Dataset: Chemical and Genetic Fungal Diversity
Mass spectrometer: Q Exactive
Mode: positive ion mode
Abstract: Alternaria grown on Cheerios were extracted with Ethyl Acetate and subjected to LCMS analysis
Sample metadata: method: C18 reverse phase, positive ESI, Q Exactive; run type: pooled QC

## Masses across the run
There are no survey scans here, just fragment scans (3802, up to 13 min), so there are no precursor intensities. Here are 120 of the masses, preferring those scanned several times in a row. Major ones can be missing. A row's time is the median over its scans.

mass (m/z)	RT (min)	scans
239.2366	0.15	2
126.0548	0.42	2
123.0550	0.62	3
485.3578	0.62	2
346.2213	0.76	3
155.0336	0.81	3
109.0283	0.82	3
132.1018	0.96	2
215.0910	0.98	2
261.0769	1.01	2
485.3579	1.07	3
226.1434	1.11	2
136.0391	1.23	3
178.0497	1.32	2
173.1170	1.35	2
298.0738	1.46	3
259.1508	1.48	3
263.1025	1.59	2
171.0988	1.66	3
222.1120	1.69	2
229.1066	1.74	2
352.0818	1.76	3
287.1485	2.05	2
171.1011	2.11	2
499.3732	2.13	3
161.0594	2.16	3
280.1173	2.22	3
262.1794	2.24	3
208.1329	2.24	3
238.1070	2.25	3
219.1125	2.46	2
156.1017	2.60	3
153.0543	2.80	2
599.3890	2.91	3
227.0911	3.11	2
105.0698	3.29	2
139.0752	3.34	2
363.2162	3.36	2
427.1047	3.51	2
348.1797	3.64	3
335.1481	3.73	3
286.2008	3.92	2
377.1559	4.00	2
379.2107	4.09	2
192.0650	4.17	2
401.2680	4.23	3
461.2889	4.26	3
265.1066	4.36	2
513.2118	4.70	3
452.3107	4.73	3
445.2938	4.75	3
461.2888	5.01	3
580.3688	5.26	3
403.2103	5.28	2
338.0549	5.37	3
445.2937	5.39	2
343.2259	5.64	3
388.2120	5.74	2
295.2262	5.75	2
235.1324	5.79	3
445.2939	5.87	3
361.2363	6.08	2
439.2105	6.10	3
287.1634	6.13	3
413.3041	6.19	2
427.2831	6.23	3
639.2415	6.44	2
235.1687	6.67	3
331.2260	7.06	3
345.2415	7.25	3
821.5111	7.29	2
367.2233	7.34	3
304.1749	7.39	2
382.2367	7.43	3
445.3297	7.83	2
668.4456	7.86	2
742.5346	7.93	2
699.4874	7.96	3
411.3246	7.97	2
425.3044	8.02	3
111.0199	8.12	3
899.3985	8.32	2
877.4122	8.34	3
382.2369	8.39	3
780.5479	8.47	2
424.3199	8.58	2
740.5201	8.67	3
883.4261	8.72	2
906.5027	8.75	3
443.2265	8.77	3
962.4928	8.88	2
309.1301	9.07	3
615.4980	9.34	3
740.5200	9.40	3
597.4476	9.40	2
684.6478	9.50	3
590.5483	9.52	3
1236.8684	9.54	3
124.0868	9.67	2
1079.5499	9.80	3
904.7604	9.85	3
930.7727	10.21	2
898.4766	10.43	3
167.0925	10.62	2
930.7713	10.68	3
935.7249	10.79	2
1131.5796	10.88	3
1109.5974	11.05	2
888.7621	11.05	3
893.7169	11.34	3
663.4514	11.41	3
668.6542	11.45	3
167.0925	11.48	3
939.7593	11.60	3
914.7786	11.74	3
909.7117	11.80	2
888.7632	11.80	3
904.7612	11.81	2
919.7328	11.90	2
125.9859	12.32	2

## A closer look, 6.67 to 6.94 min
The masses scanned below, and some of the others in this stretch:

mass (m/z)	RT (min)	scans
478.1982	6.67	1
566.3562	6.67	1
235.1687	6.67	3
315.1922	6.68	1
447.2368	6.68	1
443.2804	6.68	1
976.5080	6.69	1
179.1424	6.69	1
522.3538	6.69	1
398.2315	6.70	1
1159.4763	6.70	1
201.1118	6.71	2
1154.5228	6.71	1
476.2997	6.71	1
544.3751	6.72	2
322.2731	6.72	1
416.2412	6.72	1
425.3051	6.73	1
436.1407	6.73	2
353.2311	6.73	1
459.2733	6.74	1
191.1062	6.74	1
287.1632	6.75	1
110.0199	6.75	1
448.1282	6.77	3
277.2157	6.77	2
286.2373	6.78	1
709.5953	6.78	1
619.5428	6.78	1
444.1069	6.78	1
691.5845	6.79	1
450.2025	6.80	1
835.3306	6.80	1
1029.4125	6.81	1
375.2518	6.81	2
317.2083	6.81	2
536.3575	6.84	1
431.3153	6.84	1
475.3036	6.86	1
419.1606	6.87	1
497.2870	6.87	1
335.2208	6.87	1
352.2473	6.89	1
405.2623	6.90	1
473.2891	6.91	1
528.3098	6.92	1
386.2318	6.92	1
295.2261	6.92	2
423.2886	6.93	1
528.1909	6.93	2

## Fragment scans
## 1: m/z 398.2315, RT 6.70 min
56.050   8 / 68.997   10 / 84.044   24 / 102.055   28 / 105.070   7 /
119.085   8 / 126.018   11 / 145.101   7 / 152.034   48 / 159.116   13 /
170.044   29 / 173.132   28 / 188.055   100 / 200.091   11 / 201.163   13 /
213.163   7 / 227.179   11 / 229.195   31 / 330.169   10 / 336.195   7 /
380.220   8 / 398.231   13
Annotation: C24H32NO4+; most likely C24H31NO4 as [M+H]+. No structure assigned. (p = 0.94). Class: Pyrrolines.
Peak formulas, by exact mass:
- 398.231 C24H32NO4+ (precursor)
- 380.220 C24H30NO3+
- 336.195 C22H26NO2+
- 330.169 C19H24NO4+
- 229.195 C17H25+
- 227.179 C17H23+
- 213.163 C16H21+
- 201.163 C15H21+
- 200.091 C9H14NO4+
- 173.132 C13H17+
- 170.044 C7H8NO4+
- 159.116 C12H15+
- 152.034 C7H6NO3+
- 145.101 C11H13+
- 126.018 C5H4NO3+
- 119.085 C9H11+
- 105.070 C8H9+
- 102.055 C4H8NO2+
- 84.044 C4H6NO+
- 68.997 C3HO2+
- 56.050 C3H6N+
Candidates for C24H31NO4 [M+H]+, with the chance of each:
- Altercrasin E, CC=CC1C=C2C=CC3CC(C)CCC3C2(C)C(=O)C12C(=O)NC(C(C)O)C2=O (15%)
- CC=CC=CC1C=CC2CC(C)C=CC2C1(C)C(O)=C1C(=O)NC(C(C)O)C1=O (in silico) (10%)
- something else (75%)

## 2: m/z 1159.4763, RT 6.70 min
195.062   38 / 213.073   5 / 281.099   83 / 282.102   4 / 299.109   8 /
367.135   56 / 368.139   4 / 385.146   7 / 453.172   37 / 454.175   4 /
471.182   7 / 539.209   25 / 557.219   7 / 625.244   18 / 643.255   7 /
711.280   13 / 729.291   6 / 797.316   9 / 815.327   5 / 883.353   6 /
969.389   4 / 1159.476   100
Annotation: C52H80NaO27+; most likely C52H80O27 as [M+Na]+. No structure assigned. (p = 0.84).
Peak formulas, by exact mass:
- 1159.476 C52H80NaO27+ (precursor)
- 969.389 C44H66NaO22+
- 883.353 C40H60NaO20+
- 815.327 C36H56NaO19+
- 797.316 C36H54NaO18+
- 729.291 C32H50NaO17+
- 711.280 C32H48NaO16+
- 643.255 C28H44NaO15+
- 471.182 C20H32NaO11+
- 453.172 C20H30NaO10+
- 385.146 C16H26NaO9+
- 367.135 C16H24NaO8+
- 299.109 C12H20NaO7+
- 281.099 C12H18NaO6+
- 213.073 C8H14NaO5+
- 195.062 C8H12NaO4+
Candidates for C52H80O27 [M+Na]+, with the chance of each:
- CC(O)CC(=O)OC(C)CC(=O)OC(C)CC(=O)OC(C)CC(=O)OC(C)CC(=O)OC(C)CC(=O)OC(C)CC(=O)OC(C)CC(=O)OC(C)CC(=O)OC(C)CC(=O)OC(C)CC(=O)OC(C)CC(=O)OC(C)CC(=O)O (in silico) (18%)
- something else (82%)

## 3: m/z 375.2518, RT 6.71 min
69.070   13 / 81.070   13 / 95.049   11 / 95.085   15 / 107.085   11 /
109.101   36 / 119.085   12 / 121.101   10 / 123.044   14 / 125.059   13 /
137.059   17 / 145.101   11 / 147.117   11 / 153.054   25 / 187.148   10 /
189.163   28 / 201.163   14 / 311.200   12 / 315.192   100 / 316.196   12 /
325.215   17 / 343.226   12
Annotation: C23H35O4+; most likely C23H34O4 as [M+H]+. No structure assigned. (p = 0.78). Class: Prenol lipids.
Peak formulas, by exact mass:
- 343.226 C22H31O3+
- 325.215 C22H29O2+
- 311.200 C21H27O2+
- 201.163 C15H21+
- 189.163 C14H21+
- 187.148 C14H19+
- 153.054 C8H9O3+
- 147.117 C11H15+
- 145.101 C11H13+
- 137.059 C8H9O2+
- 125.059 C7H9O2+
- 123.044 C7H7O2+
- 121.101 C9H13+
- 119.085 C9H11+
- 109.101 C8H13+
- 107.085 C8H11+
- 95.085 C7H11+
- 95.049 C6H7O+
- 81.070 C6H9+
- 69.070 C5H9+

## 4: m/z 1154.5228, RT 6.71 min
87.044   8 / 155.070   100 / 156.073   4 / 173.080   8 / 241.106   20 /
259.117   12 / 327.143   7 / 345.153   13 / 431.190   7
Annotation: Elutes with scan 2, and the two masses fit one molecule, C52H80O27, as [M+Na]+ there and [M+NH4]+ here. That would make the ion C52H84NO27+.
Peak formulas, by exact mass:
- 431.190 C20H31O10+
- 345.153 C16H25O8+
- 327.143 C16H23O7+
- 259.117 C12H19O6+
- 241.106 C12H17O5+
- 173.080 C8H13O4+
- 155.070 C8H11O3+
- 87.044 C4H7O2+
Candidates for C52H80O27 [M+NH4]+, with the chance of each:
- CC(O)CC(=O)OC(C)CC(=O)OC(C)CC(=O)OC(C)CC(=O)OC(C)CC(=O)OC(C)CC(=O)OC(C)CC(=O)OC(C)CC(=O)OC(C)CC(=O)OC(C)CC(=O)OC(C)CC(=O)OC(C)CC(=O)OC(C)CC(=O)O (in silico) (19%)
- something else (81%)

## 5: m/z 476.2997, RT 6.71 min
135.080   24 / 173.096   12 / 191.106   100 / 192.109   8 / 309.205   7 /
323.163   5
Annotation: Likely CCCCOCCOCC(O)COc1ccc(C(C)(C)c2ccc(OCC3CO3)cc2)cc1 (C27H38O6, [M+NH4]+). (p = 0.78). Class: Benzene and substituted derivatives.
Peak formulas, by exact mass:
- 309.205 C18H29O4+ from *C(C)(C)c1ccc(OCC(O)COCCOCCCC)cc1
- 191.106 C12H15O2+ from *C(C)(C)c1ccc(OCC2CO2)cc1
- 173.096 C12H13O+
- 135.080 C9H11O+
Candidates for C27H38O6 [M+NH4]+, with the chance of each:
- CCCCOCCOCC(O)COc1ccc(C(C)(C)c2ccc(OCC3CO3)cc2)cc1 (78%)
- something else (22%)

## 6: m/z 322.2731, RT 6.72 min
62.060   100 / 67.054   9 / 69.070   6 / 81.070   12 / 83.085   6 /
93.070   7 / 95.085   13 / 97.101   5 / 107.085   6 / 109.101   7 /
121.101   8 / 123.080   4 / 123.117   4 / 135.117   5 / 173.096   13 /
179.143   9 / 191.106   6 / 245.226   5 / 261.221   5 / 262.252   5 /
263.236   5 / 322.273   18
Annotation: Tentatively the lipid NAE 18:3 (C20H35NO2, [M+H]+). (p = 0.95).
Peak formulas, by exact mass:
- 322.273 C20H36NO2+ (precursor)
- 263.236 C18H31O+
- 262.252 C18H32N+
- 261.221 C18H29O+
- 245.226 C18H29+
- 179.143 C12H19O+
- 173.096 C12H13O+
- 135.117 C10H15+
- 123.117 C9H15+
- 123.080 C8H11O+
- 121.101 C9H13+
- 109.101 C8H13+
- 107.085 C8H11+
- 97.101 C7H13+
- 95.085 C7H11+
- 93.070 C7H9+
- 83.085 C6H11+
- 81.070 C6H9+
- 69.070 C5H9+
- 67.054 C5H7+
- 62.060 C2H8NO+

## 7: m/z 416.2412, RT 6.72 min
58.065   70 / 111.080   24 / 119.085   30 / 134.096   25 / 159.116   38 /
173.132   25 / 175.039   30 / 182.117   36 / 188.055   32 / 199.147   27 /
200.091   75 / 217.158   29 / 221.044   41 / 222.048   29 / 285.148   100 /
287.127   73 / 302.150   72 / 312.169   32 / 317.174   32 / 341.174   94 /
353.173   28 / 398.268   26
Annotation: C24H34NO5+; most likely C24H33NO5 as [M+H]+. No structure assigned. This scan alone may not settle the call. (p = 0.76).
Peak formulas, by exact mass:
- 353.173 C22H25O4+
- 341.174 C21H25O4+
- 317.174 C19H25O4+
- 302.150 C18H22O4+•
- 287.127 C17H19O4+
- 285.148 C18H21O3+
- 221.044 C11H9O5+
- 217.158 C15H21O+
- 200.091 C9H14NO4+
- 199.147 C15H19+
- 188.055 C7H10NO5+
- 182.117 C10H16NO2+
- 175.039 C10H7O3+
- 173.132 C13H17+
- 159.116 C12H15+
- 134.096 C9H12N+
- 119.085 C9H11+
- 111.080 C7H11O+
- 58.065 C3H8N+

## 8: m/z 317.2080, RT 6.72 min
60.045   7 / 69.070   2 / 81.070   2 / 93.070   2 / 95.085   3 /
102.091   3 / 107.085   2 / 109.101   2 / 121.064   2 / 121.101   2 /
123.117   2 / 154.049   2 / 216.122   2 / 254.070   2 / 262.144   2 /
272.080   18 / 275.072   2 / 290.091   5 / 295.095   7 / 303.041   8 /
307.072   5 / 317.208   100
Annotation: Tentative composition C18H30NaO3+.

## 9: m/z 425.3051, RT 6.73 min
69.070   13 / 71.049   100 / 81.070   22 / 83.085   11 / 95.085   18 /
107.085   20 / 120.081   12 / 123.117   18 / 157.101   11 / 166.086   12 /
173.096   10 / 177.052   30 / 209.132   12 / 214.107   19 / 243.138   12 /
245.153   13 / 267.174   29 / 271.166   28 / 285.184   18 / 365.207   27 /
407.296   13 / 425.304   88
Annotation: Low-mass fragments fit 157.101 C12H13+, 123.117 C9H15+, 120.081 C8H10N+, 107.085 C8H11+, 95.085 C7H11+, 83.085 C6H11+, 81.070 C6H9+, 71.049 C4H7O+, 69.070 C5H9+.

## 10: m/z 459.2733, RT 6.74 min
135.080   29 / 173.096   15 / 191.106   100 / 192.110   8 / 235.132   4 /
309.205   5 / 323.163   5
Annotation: Comes out with scan 5, and together they fit one molecule, C27H38O6, as [M+NH4]+ there and [M+H]+ here. Likely CCCCOCCOCC(O)COc1ccc(C(C)(C)c2ccc(OCC3CO3)cc2)cc1 (C27H38O6, [M+H]+). (p = 0.71). Class: Benzene and substituted derivatives.
Peak formulas, by exact mass:
- 309.205 C18H29O4+ from *C(C)(C)c1ccc(OCC(O)COCCOCCCC)cc1
- 191.106 C12H15O2+ from *C(C)(C)c1ccc(OCC2CO2)cc1
- 173.096 C12H13O+
- 135.080 C9H11O+
Candidates for C27H38O6 [M+H]+, with the chance of each:
- CCCCOCCOCC(O)COc1ccc(C(C)(C)c2ccc(OCC3CO3)cc2)cc1 (71%)
- something else (29%)

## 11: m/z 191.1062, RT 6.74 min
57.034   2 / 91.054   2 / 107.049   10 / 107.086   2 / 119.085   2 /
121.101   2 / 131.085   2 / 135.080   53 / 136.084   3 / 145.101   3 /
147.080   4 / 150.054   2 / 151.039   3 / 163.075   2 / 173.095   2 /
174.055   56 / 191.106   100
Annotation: The ion is C12H15O2+. (p = 1.00).
Peak formulas, by exact mass:
- 191.106 C12H15O2+ (precursor)
- 147.080 C10H11O+
- 145.101 C11H13+
- 135.080 C9H11O+
- 107.049 C7H7O+

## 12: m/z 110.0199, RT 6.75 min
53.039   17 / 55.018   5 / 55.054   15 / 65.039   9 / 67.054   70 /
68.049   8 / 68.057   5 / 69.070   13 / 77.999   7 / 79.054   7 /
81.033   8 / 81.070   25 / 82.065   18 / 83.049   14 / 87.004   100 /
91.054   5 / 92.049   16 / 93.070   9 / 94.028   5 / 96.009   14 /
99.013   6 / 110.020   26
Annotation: Low-mass fragments fit 65.039 C5H5+, 55.018 C3H3O+.

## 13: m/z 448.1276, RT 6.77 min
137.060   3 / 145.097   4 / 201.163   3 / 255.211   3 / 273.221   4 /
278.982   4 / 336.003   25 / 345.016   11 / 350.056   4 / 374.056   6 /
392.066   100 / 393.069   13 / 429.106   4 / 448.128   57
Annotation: Reads as metal adduct ion. (p = 0.50)

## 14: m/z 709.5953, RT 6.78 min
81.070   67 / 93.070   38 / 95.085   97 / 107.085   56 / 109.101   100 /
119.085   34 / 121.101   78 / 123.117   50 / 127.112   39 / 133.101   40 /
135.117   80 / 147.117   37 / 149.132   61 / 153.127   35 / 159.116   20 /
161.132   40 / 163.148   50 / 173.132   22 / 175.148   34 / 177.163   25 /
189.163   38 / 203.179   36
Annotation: Formula candidates: C43H81O7+, score 0.85. Top candidate: [M+H]+ of C43H80O7. If C43H81O7+: fragment formulas: 203.179 C15H23+, 189.163 C14H21+, 177.163 C13H21+, 175.148 C13H19+, 173.132 C13H17+, 163.148 C12H19+, 161.132 C12H17+, 159.116 C12H15+, 153.127 C10H17O+, 149.132 C11H17+, 147.117 C11H15+, 135.117 C10H15+, 133.101 C10H13+, 127.112 C8H15O+, 123.117 C9H15+, 121.101 C9H13+, 119.085 C9H11+, 109.101 C8H13+, 107.085 C8H11+, 95.085 C7H11+, 93.070 C7H9+, 81.070 C6H9+.

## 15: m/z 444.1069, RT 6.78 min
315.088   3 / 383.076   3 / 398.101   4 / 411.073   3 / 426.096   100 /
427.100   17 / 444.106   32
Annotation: C25H18NO7+; most likely C25H17NO7 as [M+H]+. No structure assigned. (p = 0.74).
Peak formulas, by exact mass:
- 444.106 C25H18NO7+ (precursor)
- 426.096 C25H16NO6+
- 398.101 C24H16NO5+
Candidates for C25H17NO7 [M+H]+, with the chance of each:
- COc1ccc2c3c(n(-c4ccc(O)c(C(=O)O)c4)c(=O)c2c1OC)-c1ccccc1C3=O (35%)
- something else (65%)

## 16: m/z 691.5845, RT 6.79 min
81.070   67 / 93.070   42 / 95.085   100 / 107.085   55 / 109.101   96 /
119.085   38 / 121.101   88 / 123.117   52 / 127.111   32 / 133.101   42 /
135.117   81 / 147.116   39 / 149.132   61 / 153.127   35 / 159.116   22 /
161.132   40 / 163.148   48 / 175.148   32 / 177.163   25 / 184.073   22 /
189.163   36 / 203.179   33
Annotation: Formula candidates: C43H79O6+, score 0.80. Top candidate: [M+H]+ of C43H78O6. If C43H79O6+: assigned product ions: 203.179 C15H23+, 189.163 C14H21+, 177.163 C13H21+, 175.148 C13H19+, 163.148 C12H19+, 161.132 C12H17+, 159.116 C12H15+, 153.127 C10H17O+, 149.132 C11H17+, 147.116 C11H15+, 135.117 C10H15+, 133.101 C10H13+, 127.111 C8H15O+, 123.117 C9H15+, 121.101 C9H13+, 119.085 C9H11+, 109.101 C8H13+, 107.085 C8H11+, 95.085 C7H11+, 93.070 C7H9+, 81.070 C6H9+. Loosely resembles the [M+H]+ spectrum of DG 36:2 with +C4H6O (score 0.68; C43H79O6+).

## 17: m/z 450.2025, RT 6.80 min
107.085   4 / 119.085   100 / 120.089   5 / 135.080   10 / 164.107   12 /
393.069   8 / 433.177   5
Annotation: Tentative composition C24H33ClNO5+. Another ion of the same compound would help confirm this. (p = 0.70).
Peak formulas, by exact mass:
- 433.177 C24H30ClO5+
- 164.107 C10H14NO+
- 135.080 C9H11O+
- 119.085 C9H11+

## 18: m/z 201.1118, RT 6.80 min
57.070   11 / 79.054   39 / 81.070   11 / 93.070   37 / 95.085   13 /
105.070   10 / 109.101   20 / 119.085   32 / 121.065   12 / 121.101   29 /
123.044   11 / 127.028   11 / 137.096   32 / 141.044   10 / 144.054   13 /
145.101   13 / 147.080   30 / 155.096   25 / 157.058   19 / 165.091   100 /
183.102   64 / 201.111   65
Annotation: C10H17O4+; most likely C10H16O4 as [M+H]+. No structure assigned. (p = 0.89).
Peak formulas, by exact mass:
- 201.111 C10H17O4+ (precursor)
- 165.091 C10H13O2+
- 147.080 C10H11O+
- 137.096 C9H13O+
- 123.044 C7H7O2+
- 121.101 C9H13+
- 121.065 C8H9O+
- 119.085 C9H11+
- 109.101 C8H13+
- 105.070 C8H9+
- 95.085 C7H11+
- 93.070 C7H9+
- 81.070 C6H9+
- 79.054 C6H7+
- 57.070 C4H9+

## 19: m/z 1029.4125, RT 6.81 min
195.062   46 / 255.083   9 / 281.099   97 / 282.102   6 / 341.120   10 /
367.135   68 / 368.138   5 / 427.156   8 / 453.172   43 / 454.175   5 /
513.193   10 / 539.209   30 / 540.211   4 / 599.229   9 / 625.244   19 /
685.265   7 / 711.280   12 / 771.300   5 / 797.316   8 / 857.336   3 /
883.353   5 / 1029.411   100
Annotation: C46H70NaO24+; most likely C46H70O24 as [M+Na]+. No structure assigned. (p = 0.90).
Peak formulas, by exact mass:
- 1029.411 C46H70NaO24+ (precursor)
- 883.353 C40H60NaO20+
- 797.316 C36H54NaO18+
- 771.300 C34H52NaO18+
- 711.280 C32H48NaO16+
- 685.265 C30H46NaO16+
- 625.244 C28H42NaO14+
- 599.229 C26H40NaO14+
- 513.193 C22H34NaO12+
- 453.172 C20H30NaO10+
- 427.156 C18H28NaO10+
- 367.135 C16H24NaO8+
- 341.120 C14H22NaO8+
- 281.099 C12H18NaO6+
- 255.083 C10H16NaO6+
- 195.062 C8H12NaO4+
Candidates for C46H70O24 [M+Na]+, with the chance of each:
- CC(=O)OC(C)CC(=O)OC(C)CC(=O)OC(C)CC(=O)OC(C)CC(=O)OC(C)CC(=O)OC(C)CC(=O)OC(C)CC(=O)OC(C)CC(=O)OC(C)CC(=O)OC(C)CC(=O)OC(C)CC(=O)O (in silico) (22%)
- something else (78%)

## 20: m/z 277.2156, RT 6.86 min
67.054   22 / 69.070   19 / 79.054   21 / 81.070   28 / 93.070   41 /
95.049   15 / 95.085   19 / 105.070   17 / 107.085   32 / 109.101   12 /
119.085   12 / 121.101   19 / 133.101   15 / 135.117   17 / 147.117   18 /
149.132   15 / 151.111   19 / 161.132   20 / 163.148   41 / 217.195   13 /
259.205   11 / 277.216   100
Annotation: The ion is C18H29O2+. (p = 1.00).
Peak formulas, by exact mass:
- 277.216 C18H29O2+ (precursor)
- 259.205 C18H27O+
- 217.195 C16H25+
- 163.148 C12H19+
- 161.132 C12H17+
- 151.111 C10H15O+
- 149.132 C11H17+
- 147.117 C11H15+
- 135.117 C10H15+
- 133.101 C10H13+
- 121.101 C9H13+
- 119.085 C9H11+
- 109.101 C8H13+
- 107.085 C8H11+
- 105.070 C8H9+
- 95.085 C7H11+
- 95.049 C6H7O+
- 93.070 C7H9+
- 81.070 C6H9+
- 79.054 C6H7+
- 69.070 C5H9+
- 67.054 C5H7+

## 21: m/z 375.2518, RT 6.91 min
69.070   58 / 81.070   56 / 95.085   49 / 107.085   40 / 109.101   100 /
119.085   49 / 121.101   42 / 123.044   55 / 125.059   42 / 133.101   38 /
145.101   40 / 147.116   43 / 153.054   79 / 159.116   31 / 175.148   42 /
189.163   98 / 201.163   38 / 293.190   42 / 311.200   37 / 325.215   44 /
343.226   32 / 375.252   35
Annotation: The ion is C23H35O4+. (p = 0.99). Class: Prenol lipids.
Peak formulas, by exact mass:
- 375.252 C23H35O4+ (precursor)
- 343.226 C22H31O3+
- 325.215 C22H29O2+
- 311.200 C21H27O2+
- 293.190 C21H25O+
- 201.163 C15H21+
- 189.163 C14H21+
- 175.148 C13H19+
- 159.116 C12H15+
- 153.054 C8H9O3+
- 147.116 C11H15+
- 145.101 C11H13+
- 133.101 C10H13+
- 125.059 C7H9O2+
- 123.044 C7H7O2+
- 121.101 C9H13+
- 119.085 C9H11+
- 109.101 C8H13+
- 107.085 C8H11+
- 95.085 C7H11+
- 81.070 C6H9+
- 69.070 C5H9+

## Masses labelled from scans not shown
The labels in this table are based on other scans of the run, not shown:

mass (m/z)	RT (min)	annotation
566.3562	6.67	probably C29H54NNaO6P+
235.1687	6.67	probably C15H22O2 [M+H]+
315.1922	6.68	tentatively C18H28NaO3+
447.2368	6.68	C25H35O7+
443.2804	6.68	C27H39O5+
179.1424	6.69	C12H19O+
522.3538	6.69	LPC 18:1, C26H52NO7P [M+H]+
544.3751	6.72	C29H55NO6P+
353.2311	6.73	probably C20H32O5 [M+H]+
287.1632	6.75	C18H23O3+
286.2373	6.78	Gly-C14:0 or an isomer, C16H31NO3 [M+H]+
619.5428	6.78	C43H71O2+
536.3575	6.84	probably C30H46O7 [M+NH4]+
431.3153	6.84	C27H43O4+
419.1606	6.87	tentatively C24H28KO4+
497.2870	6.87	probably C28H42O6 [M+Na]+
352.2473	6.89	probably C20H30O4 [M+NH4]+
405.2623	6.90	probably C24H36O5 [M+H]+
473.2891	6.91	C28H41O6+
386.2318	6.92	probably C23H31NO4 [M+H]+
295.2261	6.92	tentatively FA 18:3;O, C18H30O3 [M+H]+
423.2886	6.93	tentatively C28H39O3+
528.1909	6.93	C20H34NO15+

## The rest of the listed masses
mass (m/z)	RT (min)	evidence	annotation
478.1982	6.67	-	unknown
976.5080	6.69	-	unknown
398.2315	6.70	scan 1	probably C24H31NO4 [M+H]+
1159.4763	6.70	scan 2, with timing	probably [M+Na]+ of the molecule that gives 1154.5228 (C52H80O27)
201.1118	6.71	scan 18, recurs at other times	probably C10H16O4 [M+H]+ (perhaps background, or a peak's tail)
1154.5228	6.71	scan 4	probably C52H80O27 [M+NH4]+
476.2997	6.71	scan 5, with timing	probably [M+NH4]+ of the molecule that gives 459.2733 (C27H38O6), usually a lab contaminant
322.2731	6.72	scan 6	tentatively NAE 18:3, C20H35NO2 [M+H]+
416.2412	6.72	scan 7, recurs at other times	probably C24H33NO5 [M+H]+ (perhaps background, or a peak's tail)
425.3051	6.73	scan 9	unknown
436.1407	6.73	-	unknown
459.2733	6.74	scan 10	likely CCCCOCCOCC(O)COc1ccc(C(C)(C)c2ccc(OCC3CO3)cc2)cc1, C27H38O6 [M+H]+, usually a lab contaminant
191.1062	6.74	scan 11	C12H15O2+
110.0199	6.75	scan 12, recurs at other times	unknown (perhaps background, or a peak's tail)
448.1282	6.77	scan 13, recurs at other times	probably a metal adduct ion (perhaps background, or a peak's tail)
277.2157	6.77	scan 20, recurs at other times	C18H29O2+ (perhaps background, or a peak's tail)
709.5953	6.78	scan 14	unknown
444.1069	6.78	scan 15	probably C25H17NO7 [M+H]+
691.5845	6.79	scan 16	unknown
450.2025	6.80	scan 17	tentatively C24H33ClNO5+
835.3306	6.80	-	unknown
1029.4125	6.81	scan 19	probably C46H70O24 [M+Na]+
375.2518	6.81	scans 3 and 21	probably C23H34O4 [M+H]+
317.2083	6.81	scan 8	tentatively C18H30NaO3+
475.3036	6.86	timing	probably [M+H]+ of the molecule that gives 497.2870 (C28H42O6)
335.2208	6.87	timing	probably [M+H]+ of the molecule that gives 352.2473 (C20H30O4)
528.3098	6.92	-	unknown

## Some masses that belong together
- At 6.71 min, 2 masses probably come from one molecule, C52H80O27: 1154.5228 [M+NH4]+ and 1159.4763 [M+Na]+.
- At 6.74 min, 2 masses probably come from one molecule, likely CCCCOCCOCC(O)COc1ccc(C(C)(C)c2ccc(OCC3CO3)cc2)cc1 (C27H38O6), usually a lab contaminant: 459.2733 [M+H]+ and 476.2997 [M+NH4]+.
- At 6.87 min, 2 masses probably come from one molecule, C28H42O6: 497.2870 [M+Na]+ and 475.3036 [M+H]+.
- At 6.89 min, 2 masses probably come from one molecule, C20H30O4: 352.2473 [M+NH4]+ and 335.2208 [M+H]+.